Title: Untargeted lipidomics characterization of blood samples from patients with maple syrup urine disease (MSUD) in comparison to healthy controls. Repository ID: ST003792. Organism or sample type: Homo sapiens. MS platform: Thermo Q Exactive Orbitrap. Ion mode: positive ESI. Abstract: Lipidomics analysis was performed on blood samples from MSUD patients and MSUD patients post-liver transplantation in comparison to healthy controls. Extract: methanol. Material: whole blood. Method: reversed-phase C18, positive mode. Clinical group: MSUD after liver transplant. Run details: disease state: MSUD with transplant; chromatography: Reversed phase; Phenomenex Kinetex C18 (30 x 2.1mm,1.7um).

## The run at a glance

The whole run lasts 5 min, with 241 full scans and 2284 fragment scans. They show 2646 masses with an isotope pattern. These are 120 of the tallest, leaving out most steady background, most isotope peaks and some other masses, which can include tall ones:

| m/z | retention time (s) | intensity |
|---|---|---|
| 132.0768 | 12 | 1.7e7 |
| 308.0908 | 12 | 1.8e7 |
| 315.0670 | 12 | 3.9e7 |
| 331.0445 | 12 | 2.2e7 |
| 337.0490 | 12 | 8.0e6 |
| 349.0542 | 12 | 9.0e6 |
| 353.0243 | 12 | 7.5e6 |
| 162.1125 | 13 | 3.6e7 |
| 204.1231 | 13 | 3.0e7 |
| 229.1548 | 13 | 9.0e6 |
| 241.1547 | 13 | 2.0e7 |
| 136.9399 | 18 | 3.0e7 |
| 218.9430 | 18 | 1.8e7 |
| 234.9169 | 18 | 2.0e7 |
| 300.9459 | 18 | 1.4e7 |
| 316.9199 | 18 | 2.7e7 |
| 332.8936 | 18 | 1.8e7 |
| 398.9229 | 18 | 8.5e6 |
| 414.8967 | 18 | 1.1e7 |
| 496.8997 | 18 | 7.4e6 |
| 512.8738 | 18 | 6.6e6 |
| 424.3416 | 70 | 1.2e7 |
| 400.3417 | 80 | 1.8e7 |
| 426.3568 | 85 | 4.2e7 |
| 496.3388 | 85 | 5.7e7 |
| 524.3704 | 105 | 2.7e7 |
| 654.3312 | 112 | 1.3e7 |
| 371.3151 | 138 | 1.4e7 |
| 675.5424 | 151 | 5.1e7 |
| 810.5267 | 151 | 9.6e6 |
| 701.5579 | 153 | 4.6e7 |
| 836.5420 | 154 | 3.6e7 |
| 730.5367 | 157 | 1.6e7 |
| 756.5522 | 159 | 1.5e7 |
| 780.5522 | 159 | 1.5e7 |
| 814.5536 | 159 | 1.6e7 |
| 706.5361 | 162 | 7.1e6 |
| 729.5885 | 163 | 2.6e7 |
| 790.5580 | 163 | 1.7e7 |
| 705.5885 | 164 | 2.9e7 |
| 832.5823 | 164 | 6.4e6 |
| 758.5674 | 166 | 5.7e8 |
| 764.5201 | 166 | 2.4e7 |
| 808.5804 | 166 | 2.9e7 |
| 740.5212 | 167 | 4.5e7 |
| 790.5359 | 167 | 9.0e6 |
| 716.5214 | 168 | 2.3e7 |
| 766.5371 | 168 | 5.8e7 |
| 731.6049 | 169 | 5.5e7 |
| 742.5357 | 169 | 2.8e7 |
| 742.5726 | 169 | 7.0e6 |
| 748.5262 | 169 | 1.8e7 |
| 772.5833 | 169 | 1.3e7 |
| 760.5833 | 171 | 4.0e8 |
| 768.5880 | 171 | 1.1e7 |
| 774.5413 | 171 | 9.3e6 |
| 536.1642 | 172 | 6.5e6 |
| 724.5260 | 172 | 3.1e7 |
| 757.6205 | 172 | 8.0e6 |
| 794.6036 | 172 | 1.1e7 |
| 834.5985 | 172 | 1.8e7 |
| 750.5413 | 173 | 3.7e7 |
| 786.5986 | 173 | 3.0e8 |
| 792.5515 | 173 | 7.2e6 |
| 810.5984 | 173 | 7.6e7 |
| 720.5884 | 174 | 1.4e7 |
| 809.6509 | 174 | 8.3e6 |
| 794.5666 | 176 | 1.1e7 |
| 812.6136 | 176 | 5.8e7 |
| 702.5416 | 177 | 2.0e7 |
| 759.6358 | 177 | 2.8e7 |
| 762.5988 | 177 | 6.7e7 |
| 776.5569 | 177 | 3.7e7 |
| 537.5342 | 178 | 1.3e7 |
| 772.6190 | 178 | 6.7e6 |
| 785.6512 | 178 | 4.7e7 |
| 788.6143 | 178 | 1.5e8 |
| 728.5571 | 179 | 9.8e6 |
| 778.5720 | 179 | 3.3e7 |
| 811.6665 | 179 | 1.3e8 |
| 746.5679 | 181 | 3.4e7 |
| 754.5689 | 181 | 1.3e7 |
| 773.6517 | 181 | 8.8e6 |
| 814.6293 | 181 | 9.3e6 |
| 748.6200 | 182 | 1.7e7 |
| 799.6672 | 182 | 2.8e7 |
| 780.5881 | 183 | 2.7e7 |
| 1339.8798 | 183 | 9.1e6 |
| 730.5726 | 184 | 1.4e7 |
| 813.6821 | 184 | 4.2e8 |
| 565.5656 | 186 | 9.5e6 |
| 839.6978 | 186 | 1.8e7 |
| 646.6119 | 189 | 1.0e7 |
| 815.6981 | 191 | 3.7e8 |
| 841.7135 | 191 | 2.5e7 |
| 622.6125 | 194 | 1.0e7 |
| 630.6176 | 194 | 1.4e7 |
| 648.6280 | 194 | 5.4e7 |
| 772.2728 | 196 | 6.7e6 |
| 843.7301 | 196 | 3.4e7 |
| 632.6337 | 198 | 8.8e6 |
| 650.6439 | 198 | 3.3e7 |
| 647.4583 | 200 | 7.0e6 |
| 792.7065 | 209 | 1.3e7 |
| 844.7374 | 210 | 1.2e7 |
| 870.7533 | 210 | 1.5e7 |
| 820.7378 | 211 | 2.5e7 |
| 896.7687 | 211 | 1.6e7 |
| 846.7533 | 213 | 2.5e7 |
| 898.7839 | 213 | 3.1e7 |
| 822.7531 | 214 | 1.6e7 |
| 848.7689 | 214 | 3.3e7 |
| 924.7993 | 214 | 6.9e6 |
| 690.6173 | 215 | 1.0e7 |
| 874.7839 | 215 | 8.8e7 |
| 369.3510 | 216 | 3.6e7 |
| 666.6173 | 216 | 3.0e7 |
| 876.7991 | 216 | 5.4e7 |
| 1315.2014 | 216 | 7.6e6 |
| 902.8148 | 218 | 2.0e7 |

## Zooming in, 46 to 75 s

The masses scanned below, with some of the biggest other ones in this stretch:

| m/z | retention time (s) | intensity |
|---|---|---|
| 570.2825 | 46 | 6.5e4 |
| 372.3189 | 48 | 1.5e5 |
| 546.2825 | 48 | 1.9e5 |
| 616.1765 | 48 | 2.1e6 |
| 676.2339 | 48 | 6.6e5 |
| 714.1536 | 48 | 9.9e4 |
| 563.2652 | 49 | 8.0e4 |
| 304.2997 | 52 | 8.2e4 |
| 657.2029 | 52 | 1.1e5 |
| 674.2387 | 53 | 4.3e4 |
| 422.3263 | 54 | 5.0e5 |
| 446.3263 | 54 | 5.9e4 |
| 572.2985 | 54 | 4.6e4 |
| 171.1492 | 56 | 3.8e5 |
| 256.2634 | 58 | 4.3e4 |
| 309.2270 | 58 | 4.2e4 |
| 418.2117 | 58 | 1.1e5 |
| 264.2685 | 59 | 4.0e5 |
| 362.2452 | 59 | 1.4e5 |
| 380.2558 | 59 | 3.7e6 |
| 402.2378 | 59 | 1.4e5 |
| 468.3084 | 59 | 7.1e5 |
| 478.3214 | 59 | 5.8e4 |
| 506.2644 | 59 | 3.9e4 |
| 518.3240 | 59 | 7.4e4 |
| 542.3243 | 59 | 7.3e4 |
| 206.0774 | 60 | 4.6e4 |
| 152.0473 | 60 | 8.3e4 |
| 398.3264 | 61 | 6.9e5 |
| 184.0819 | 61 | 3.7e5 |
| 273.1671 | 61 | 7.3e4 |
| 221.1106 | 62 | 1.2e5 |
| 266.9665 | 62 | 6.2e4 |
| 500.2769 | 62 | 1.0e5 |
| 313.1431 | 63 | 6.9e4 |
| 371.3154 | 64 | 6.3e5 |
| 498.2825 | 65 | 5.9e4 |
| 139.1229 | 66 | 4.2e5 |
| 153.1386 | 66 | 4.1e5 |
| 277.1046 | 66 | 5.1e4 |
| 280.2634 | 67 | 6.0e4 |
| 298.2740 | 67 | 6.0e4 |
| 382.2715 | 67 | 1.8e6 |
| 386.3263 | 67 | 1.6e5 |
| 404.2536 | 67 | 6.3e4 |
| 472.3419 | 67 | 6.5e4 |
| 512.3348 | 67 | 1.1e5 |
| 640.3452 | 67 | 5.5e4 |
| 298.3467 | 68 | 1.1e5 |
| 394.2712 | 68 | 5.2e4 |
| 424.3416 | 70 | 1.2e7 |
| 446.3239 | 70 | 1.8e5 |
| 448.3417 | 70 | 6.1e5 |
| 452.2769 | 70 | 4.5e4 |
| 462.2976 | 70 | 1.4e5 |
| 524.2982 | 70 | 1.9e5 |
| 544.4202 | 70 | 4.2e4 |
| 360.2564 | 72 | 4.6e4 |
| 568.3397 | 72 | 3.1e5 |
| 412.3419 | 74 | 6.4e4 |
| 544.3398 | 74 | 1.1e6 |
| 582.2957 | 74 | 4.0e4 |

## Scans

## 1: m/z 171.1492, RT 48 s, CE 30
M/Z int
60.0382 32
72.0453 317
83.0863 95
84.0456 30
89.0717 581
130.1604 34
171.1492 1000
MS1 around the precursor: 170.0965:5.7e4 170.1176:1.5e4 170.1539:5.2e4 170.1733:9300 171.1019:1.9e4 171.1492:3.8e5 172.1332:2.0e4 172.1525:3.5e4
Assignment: C9H19N2O+; most likely C9H18N2O as [M+H]+. No structure assigned.
Peaks:
- 171.1492 = C9H19N2O+ (precursor)
- 89.0717 = C3H9N2O+ (C6H10 lost)
- 84.0456 = C4H6NO+ (C5H13N lost)
- 83.0863 = C6H11+ (C3H8N2O lost)
- 72.0453 = C3H6NO+ (C6H13N lost)
Possible structures for C9H18N2O [M+H]+ (probability):
- 3-Cyclohexyl-1,1-dimethylurea, CN(C)C(=O)NC1CCCCC1 (0.36)
- other (0.64)

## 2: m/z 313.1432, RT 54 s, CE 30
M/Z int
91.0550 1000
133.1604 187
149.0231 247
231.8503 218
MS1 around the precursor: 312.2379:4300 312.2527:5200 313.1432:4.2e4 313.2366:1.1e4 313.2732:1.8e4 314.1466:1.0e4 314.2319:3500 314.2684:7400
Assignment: Likely Benzyl butyl phthalate, CCCCOC(=O)c1ccccc1C(=O)OCc1ccccc1 or a close isomer (C19H20O4, [M+H]+).
Peaks:
- 149.0231 = C8H5O3+ (C11H16O lost)
- 91.0550 = C7H7+

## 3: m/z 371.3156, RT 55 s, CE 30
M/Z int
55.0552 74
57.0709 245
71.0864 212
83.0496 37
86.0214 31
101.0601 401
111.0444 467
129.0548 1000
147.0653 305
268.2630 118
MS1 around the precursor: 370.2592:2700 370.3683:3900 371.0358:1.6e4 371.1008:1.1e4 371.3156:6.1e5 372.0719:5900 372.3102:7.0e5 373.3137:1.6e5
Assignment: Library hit: Di(2-ethylhexyl) adipate; C22H42O4; [M+H]+; CCCCC(CC)COC(=O)CCCCC(=O)OCC(CC)CCCC.
Peaks:
- 147.0653 = C6H11O4+
- 129.0548 = C6H9O3+
- 111.0444 = C6H7O2+
- 101.0601 = C5H9O2+
- 83.0496 = C5H7O+
- 71.0864 = C5H11+
- 57.0709 = C4H9+
- 55.0552 = C4H7+

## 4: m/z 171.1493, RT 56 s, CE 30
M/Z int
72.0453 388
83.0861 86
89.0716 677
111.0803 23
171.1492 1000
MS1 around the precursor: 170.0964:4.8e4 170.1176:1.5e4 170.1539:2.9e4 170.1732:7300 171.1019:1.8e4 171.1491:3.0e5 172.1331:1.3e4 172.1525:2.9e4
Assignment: C9H19N2O+; most likely C9H18N2O as [M+H]+. No structure assigned.
Peaks:
- 171.1492 = C9H19N2O+ (precursor)
- 89.0716 = C3H9N2O+ (C6H10 lost)
- 83.0861 = C6H11+ (C3H8N2O lost)
- 72.0453 = C3H6NO+ (C6H13N lost)
Possible structures for C9H18N2O [M+H]+ (probability):
- 3-Cyclohexyl-1,1-dimethylurea, CN(C)C(=O)NC1CCCCC1 (0.28)
- other (0.72)

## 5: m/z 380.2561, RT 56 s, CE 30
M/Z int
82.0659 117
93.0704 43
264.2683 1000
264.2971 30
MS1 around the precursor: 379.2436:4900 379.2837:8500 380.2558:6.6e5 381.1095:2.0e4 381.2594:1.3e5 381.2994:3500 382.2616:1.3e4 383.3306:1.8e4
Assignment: C18H38NO5P, seen as [M+H]+: SPBP 18:1;O2.
Peaks:
- 93.0704 = C7H9+
- 82.0659 = C5H8N+

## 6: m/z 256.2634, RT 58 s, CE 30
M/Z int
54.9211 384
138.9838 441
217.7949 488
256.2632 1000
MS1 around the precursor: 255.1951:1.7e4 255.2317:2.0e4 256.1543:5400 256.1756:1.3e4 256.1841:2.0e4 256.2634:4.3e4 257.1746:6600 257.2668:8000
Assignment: Tentative composition C16H34NO+. The spectrum may be mixed.

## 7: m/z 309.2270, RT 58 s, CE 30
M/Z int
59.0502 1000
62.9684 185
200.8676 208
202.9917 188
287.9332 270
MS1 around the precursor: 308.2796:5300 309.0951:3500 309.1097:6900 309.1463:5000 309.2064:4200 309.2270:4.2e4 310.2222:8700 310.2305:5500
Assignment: Tentatively PPG (5), CC(O)COC(C)COC(C)COC(C)COC(C)CO (C15H32O6, [M+H]+).
Peaks:
- 59.0502 = C3H7O+
Possible structures for C15H32O6 [M+H]+ (probability):
- PPG (5), CC(O)COC(C)COC(C)COC(C)COC(C)CO (0.67)
- other (0.33)

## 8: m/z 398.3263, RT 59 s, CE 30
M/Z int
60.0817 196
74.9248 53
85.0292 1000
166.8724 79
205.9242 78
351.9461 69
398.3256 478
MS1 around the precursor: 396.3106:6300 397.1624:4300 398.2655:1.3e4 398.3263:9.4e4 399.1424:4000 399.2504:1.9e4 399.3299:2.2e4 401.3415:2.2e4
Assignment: Tentative composition C23H44NO4+.
Peaks:
- 398.3256 = C23H44NO4+ (precursor)
- 85.0292 = C4H5O2+
- 60.0817 = C3H10N+

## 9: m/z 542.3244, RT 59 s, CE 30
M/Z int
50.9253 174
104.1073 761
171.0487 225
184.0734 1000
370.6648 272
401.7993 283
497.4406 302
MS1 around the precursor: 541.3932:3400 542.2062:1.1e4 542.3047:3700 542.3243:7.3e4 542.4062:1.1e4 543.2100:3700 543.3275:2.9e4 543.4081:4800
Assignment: LPC 20:5, C28H48NO7P, [M+H]+; lysophosphatidylcholine by its class-specific fragments.
Peaks:
- 184.0734 = C5H15NO4P+
- 104.1073 = C5H14NO+

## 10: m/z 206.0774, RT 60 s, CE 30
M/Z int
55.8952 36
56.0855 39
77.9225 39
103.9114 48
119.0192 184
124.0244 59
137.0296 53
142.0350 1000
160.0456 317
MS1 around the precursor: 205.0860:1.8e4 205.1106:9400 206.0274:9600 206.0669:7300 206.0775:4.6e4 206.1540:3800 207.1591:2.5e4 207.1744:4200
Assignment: Likely magnesium adduct ion: MgC8H12N3O2+.

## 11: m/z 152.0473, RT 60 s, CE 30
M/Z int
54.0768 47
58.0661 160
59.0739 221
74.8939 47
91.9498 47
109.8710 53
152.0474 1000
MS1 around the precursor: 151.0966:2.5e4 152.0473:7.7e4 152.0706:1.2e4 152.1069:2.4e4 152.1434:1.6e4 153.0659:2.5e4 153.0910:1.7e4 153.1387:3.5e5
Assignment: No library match. Tentative formulas, best first: C5H11ClNO2+ 0.10.

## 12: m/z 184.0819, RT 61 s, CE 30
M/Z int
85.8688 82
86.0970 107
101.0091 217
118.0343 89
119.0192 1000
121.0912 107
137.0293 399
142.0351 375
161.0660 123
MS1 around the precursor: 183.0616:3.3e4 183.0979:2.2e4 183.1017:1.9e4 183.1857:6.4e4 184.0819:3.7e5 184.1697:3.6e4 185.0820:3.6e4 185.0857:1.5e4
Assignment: Likely magnesium adduct ion: MgC7H14NO3+.

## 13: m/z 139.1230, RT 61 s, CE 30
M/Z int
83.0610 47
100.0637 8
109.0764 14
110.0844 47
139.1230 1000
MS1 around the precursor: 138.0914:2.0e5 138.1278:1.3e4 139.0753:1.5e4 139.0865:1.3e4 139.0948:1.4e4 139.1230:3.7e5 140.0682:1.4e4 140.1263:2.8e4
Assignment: C8H15N2+; most likely C8H14N2 as [M+H]+. No structure assigned.
Peaks:
- 139.1230 = C8H15N2+ (precursor)
- 109.0764 = C6H9N2+ (C2H6 lost)
- 83.0610 = C4H7N2+ (C4H8 lost)

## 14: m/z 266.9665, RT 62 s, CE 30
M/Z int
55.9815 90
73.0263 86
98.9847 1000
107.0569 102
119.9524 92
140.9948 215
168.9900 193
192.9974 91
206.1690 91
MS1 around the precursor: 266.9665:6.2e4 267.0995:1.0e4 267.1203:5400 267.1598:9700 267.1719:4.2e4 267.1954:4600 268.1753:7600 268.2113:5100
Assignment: [M+H]+ of C3H8O10P2; a weak lead is 2,3-Bisphosphoglyceric acid, O=C(O)C(COP(=O)(O)O)OP(=O)(O)O or something close to it. The spectrum may be mixed.
Peaks:
- 168.9900 = C3H6O6P+ (H3PO4 lost)
- 140.9948 = C2H6O5P+ (CH3O5P lost)
- 98.9847 = H4O4P+ (C3H5O6P lost)
Possible structures for C3H8O10P2 [M+H]+ (probability):
- 2,3-Bisphosphoglyceric acid, O=C(O)C(COP(=O)(O)O)OP(=O)(O)O (0.30)
- 1,3-Bisphosphoglyceric acid, O=C(OP(=O)(O)O)C(O)COP(=O)(O)O (0.21)
- other (0.49)

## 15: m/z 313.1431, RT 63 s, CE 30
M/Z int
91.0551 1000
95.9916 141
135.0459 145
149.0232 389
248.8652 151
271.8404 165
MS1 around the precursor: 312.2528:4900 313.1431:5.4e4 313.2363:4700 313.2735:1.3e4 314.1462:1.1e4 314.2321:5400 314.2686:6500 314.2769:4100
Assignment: [M+H]+ of C19H20O4; a weak lead is Benzyl butyl phthalate, CCCCOC(=O)c1ccccc1C(=O)OCc1ccccc1 or something close to it.
Peaks:
- 149.0232 = C8H5O3+ (C11H16O lost)
- 91.0551 = C7H7+

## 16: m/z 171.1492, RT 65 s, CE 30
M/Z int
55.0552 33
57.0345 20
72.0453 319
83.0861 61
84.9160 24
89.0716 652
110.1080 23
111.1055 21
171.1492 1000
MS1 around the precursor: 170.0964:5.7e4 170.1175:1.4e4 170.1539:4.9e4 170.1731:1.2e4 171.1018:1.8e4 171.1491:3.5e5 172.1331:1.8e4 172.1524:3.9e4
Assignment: C9H19N2O+; most likely C9H18N2O as [M+H]+. No structure assigned.
Peaks:
- 171.1492 = C9H19N2O+ (precursor)
- 89.0716 = C3H9N2O+ (C6H10 lost)
- 83.0861 = C6H11+ (C3H8N2O lost)
- 72.0453 = C3H6NO+ (C6H13N lost)
- 55.0552 = C4H7+ (C5H12N2O lost)
Possible structures for C9H18N2O [M+H]+ (probability):
- 3-Cyclohexyl-1,1-dimethylurea, CN(C)C(=O)NC1CCCCC1 (0.28)
- other (0.72)

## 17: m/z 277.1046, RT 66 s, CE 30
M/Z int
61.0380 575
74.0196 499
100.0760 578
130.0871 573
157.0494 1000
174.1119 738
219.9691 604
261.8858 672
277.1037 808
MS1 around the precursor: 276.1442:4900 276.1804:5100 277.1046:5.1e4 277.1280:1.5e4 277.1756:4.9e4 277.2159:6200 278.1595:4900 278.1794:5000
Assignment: Tentative composition C10H22KO6+. Another ion of the same compound would help confirm this. Much of the strong signal is not assigned to this ion. The spectrum may be mixed.

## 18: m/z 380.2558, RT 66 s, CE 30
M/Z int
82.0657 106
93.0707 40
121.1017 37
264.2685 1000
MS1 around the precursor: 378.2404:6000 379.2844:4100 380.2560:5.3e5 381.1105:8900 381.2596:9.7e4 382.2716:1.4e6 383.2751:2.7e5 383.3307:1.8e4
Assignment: C18H38NO5P, seen as [M+H]+: SPBP 18:1;O2.
Peaks:
- 121.1017 = C9H13+
- 93.0707 = C7H9+
- 82.0657 = C5H8N+

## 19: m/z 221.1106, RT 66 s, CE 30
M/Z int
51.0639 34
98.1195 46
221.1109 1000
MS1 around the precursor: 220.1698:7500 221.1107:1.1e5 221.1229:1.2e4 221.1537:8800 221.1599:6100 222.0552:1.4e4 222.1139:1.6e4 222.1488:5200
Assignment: Ion formula C12H17N2S+; adduct and structure open. This scan alone may not settle the call.

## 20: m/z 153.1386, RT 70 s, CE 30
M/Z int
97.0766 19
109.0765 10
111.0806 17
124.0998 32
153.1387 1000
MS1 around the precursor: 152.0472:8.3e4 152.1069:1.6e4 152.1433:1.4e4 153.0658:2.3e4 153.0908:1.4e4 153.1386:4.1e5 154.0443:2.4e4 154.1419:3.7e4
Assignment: Ion formula C9H17N2+; adduct and structure open.
Peaks:
- 153.1387 = C9H17N2+ (precursor)
- 109.0765 = C6H9N2+ (C3H8 lost)
- 97.0766 = C5H9N2+ (C4H8 lost)

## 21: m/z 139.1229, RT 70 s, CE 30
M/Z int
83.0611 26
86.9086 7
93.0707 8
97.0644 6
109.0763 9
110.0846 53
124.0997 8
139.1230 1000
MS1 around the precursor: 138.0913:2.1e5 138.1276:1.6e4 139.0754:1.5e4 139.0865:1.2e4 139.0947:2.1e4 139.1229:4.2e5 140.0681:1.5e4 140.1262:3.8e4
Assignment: C8H15N2+; most likely C8H14N2 as [M+H]+. No structure assigned.
Peaks:
- 139.1230 = C8H15N2+ (precursor)
- 109.0763 = C6H9N2+ (C2H6 lost)
- 93.0707 = C7H9+ (CH6N2 lost)
- 83.0611 = C4H7N2+ (C4H8 lost)

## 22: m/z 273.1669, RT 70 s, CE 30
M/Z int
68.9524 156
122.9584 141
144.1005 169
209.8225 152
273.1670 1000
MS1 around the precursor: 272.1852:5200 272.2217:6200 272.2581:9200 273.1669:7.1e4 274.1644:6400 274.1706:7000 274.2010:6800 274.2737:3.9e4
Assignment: Tentative composition C12H26NaO5+. Another ion of the same compound would help confirm this.

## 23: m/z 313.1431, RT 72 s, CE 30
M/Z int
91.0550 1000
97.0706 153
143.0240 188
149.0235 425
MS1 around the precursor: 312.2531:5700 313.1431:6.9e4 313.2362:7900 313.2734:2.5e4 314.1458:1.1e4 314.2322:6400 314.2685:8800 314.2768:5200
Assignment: Benzyl butyl phthalate, CCCCOC(=O)c1ccccc1C(=O)OCc1ccccc1 or a close isomer (C19H20O4, [M+H]+).
Peaks:
- 149.0235 = C8H5O3+ (C11H16O lost)
- 91.0550 = C7H7+

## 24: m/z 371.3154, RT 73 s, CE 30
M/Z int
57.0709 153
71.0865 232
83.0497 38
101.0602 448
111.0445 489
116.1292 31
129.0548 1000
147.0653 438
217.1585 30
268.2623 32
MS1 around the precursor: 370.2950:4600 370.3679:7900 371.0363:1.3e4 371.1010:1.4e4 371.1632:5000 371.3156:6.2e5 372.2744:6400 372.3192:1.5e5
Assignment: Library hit: Di(2-ethylhexyl) adipate; C22H42O4; [M+H]+; O(CC(CC)CCCC)C(=O)CCCCC(=O)OCC(CC)CCCC.
Peaks:
- 147.0653 = C6H11O4+
- 129.0548 = C6H9O3+
- 111.0445 = C6H7O2+
- 101.0602 = C5H9O2+
- 83.0497 = C5H7O+
- 71.0865 = C5H11+
- 57.0709 = C4H9+

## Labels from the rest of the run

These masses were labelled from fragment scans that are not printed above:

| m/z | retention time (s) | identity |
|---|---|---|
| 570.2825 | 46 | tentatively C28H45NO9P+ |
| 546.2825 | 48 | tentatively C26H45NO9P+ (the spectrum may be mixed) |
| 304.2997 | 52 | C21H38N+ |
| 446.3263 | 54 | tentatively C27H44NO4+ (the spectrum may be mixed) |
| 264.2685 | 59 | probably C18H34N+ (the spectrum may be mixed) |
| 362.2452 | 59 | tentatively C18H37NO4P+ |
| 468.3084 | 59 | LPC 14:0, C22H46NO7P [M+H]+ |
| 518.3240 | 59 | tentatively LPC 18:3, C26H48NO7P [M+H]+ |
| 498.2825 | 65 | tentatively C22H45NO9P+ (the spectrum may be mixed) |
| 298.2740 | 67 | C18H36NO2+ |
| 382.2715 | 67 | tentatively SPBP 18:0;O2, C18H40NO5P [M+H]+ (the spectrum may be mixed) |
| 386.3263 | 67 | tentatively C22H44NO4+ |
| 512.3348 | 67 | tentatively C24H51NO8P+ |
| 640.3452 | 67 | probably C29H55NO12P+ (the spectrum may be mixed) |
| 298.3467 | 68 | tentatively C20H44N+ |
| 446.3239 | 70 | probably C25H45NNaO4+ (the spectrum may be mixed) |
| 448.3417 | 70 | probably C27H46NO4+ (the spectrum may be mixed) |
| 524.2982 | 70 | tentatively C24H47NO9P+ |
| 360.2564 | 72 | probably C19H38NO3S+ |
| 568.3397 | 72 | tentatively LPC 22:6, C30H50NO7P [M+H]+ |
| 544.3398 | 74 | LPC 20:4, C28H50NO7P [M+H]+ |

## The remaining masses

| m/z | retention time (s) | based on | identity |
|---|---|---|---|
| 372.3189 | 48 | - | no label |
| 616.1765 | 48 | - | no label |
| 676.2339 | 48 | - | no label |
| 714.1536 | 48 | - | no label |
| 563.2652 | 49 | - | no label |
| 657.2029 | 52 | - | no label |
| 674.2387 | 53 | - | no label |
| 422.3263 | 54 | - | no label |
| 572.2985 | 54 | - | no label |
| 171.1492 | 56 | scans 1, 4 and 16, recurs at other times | probably C9H18N2O [M+H]+ (perhaps background, or a peak's tail) |
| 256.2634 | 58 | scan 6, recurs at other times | tentatively C16H34NO+ (the spectrum may be mixed) (perhaps background, or a peak's tail) |
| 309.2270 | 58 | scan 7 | tentatively PPG (5), C15H32O6 [M+H]+, usually a lab contaminant |
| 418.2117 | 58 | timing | probably [M+K]+ of the molecule that gives 380.2558 (putatively SPBP 18:1;O2) |
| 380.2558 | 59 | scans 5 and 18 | putatively SPBP 18:1;O2, C18H38NO5P [M+H]+ |
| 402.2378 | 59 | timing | probably [M+Na]+ of the molecule that gives 380.2558 (putatively SPBP 18:1;O2) |
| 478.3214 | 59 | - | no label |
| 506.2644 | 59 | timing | probably [M+K]+ of the molecule that gives 468.3084 (LPC 14:0) |
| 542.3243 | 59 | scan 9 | LPC 20:5, C28H48NO7P [M+H]+ |
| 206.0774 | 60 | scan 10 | probably a magnesium adduct ion |
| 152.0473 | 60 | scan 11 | no label |
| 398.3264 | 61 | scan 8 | tentatively C23H44NO4+ |
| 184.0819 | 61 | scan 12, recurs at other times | probably a magnesium adduct ion (perhaps background, or a peak's tail) |
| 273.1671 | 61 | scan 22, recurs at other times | tentatively C12H26NaO5+ (perhaps background, or a peak's tail) |
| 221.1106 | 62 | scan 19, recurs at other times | probably C12H17N2S+ (perhaps background, or a peak's tail) |
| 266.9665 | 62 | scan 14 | tentatively 2,3-Bisphosphoglyceric acid or an isomer, C3H8O10P2 [M+H]+ (the spectrum may be mixed) |
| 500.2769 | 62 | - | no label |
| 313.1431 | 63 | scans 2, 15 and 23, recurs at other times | likely Benzyl butyl phthalate or an isomer, C19H20O4 [M+H]+, usually a lab contaminant (perhaps background, or a peak's tail) |
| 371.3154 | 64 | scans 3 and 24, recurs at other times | putatively Di(2-ethylhexyl) adipate, C22H42O4 [M+H]+, usually a lab contaminant (perhaps background, or a peak's tail) |
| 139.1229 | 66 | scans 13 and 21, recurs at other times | probably C8H14N2 [M+H]+ (perhaps background, or a peak's tail) |
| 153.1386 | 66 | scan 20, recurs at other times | C9H17N2+ (perhaps background, or a peak's tail) |
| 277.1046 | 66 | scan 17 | tentatively C10H22KO6+ (the spectrum may be mixed) |
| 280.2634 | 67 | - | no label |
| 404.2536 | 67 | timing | probably [M+Na]+ of the molecule that gives 382.2715 (tentatively SPBP 18:0;O2) |
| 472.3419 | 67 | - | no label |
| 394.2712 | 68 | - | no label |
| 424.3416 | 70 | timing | probably [M+H]+ of the molecule that gives 446.3239 (C25H45NO4) |
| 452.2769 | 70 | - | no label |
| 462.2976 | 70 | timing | probably [M+K]+ of the molecule that gives 446.3239 (C25H45NO4) |
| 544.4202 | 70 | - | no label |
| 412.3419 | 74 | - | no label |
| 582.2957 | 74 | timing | probably [M+K]+ of the molecule that gives 544.3398 (LPC 20:4) |

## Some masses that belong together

- At 59 s, 3 masses probably come from one molecule, putatively SPBP 18:1;O2 (C18H38NO5P): 380.2558 [M+H]+, 402.2378 [M+Na]+ and 418.2117 [M+K]+.
- At 59 s, 2 masses probably come from one molecule, LPC 14:0 (C22H46NO7P): 468.3084 [M+H]+ and 506.2644 [M+K]+.
- At 67 s, 2 masses probably come from one molecule, tentatively SPBP 18:0;O2 (C18H40NO5P): 382.2715 [M+H]+ and 404.2536 [M+Na]+.
- At 70 s, 3 masses probably come from one molecule, C25H45NO4: 446.3239 [M+Na]+, 424.3416 [M+H]+ and 462.2976 [M+K]+.
- At 74 s, 2 masses probably come from one molecule, LPC 20:4 (C28H50NO7P): 544.3398 [M+H]+ and 582.2957 [M+K]+.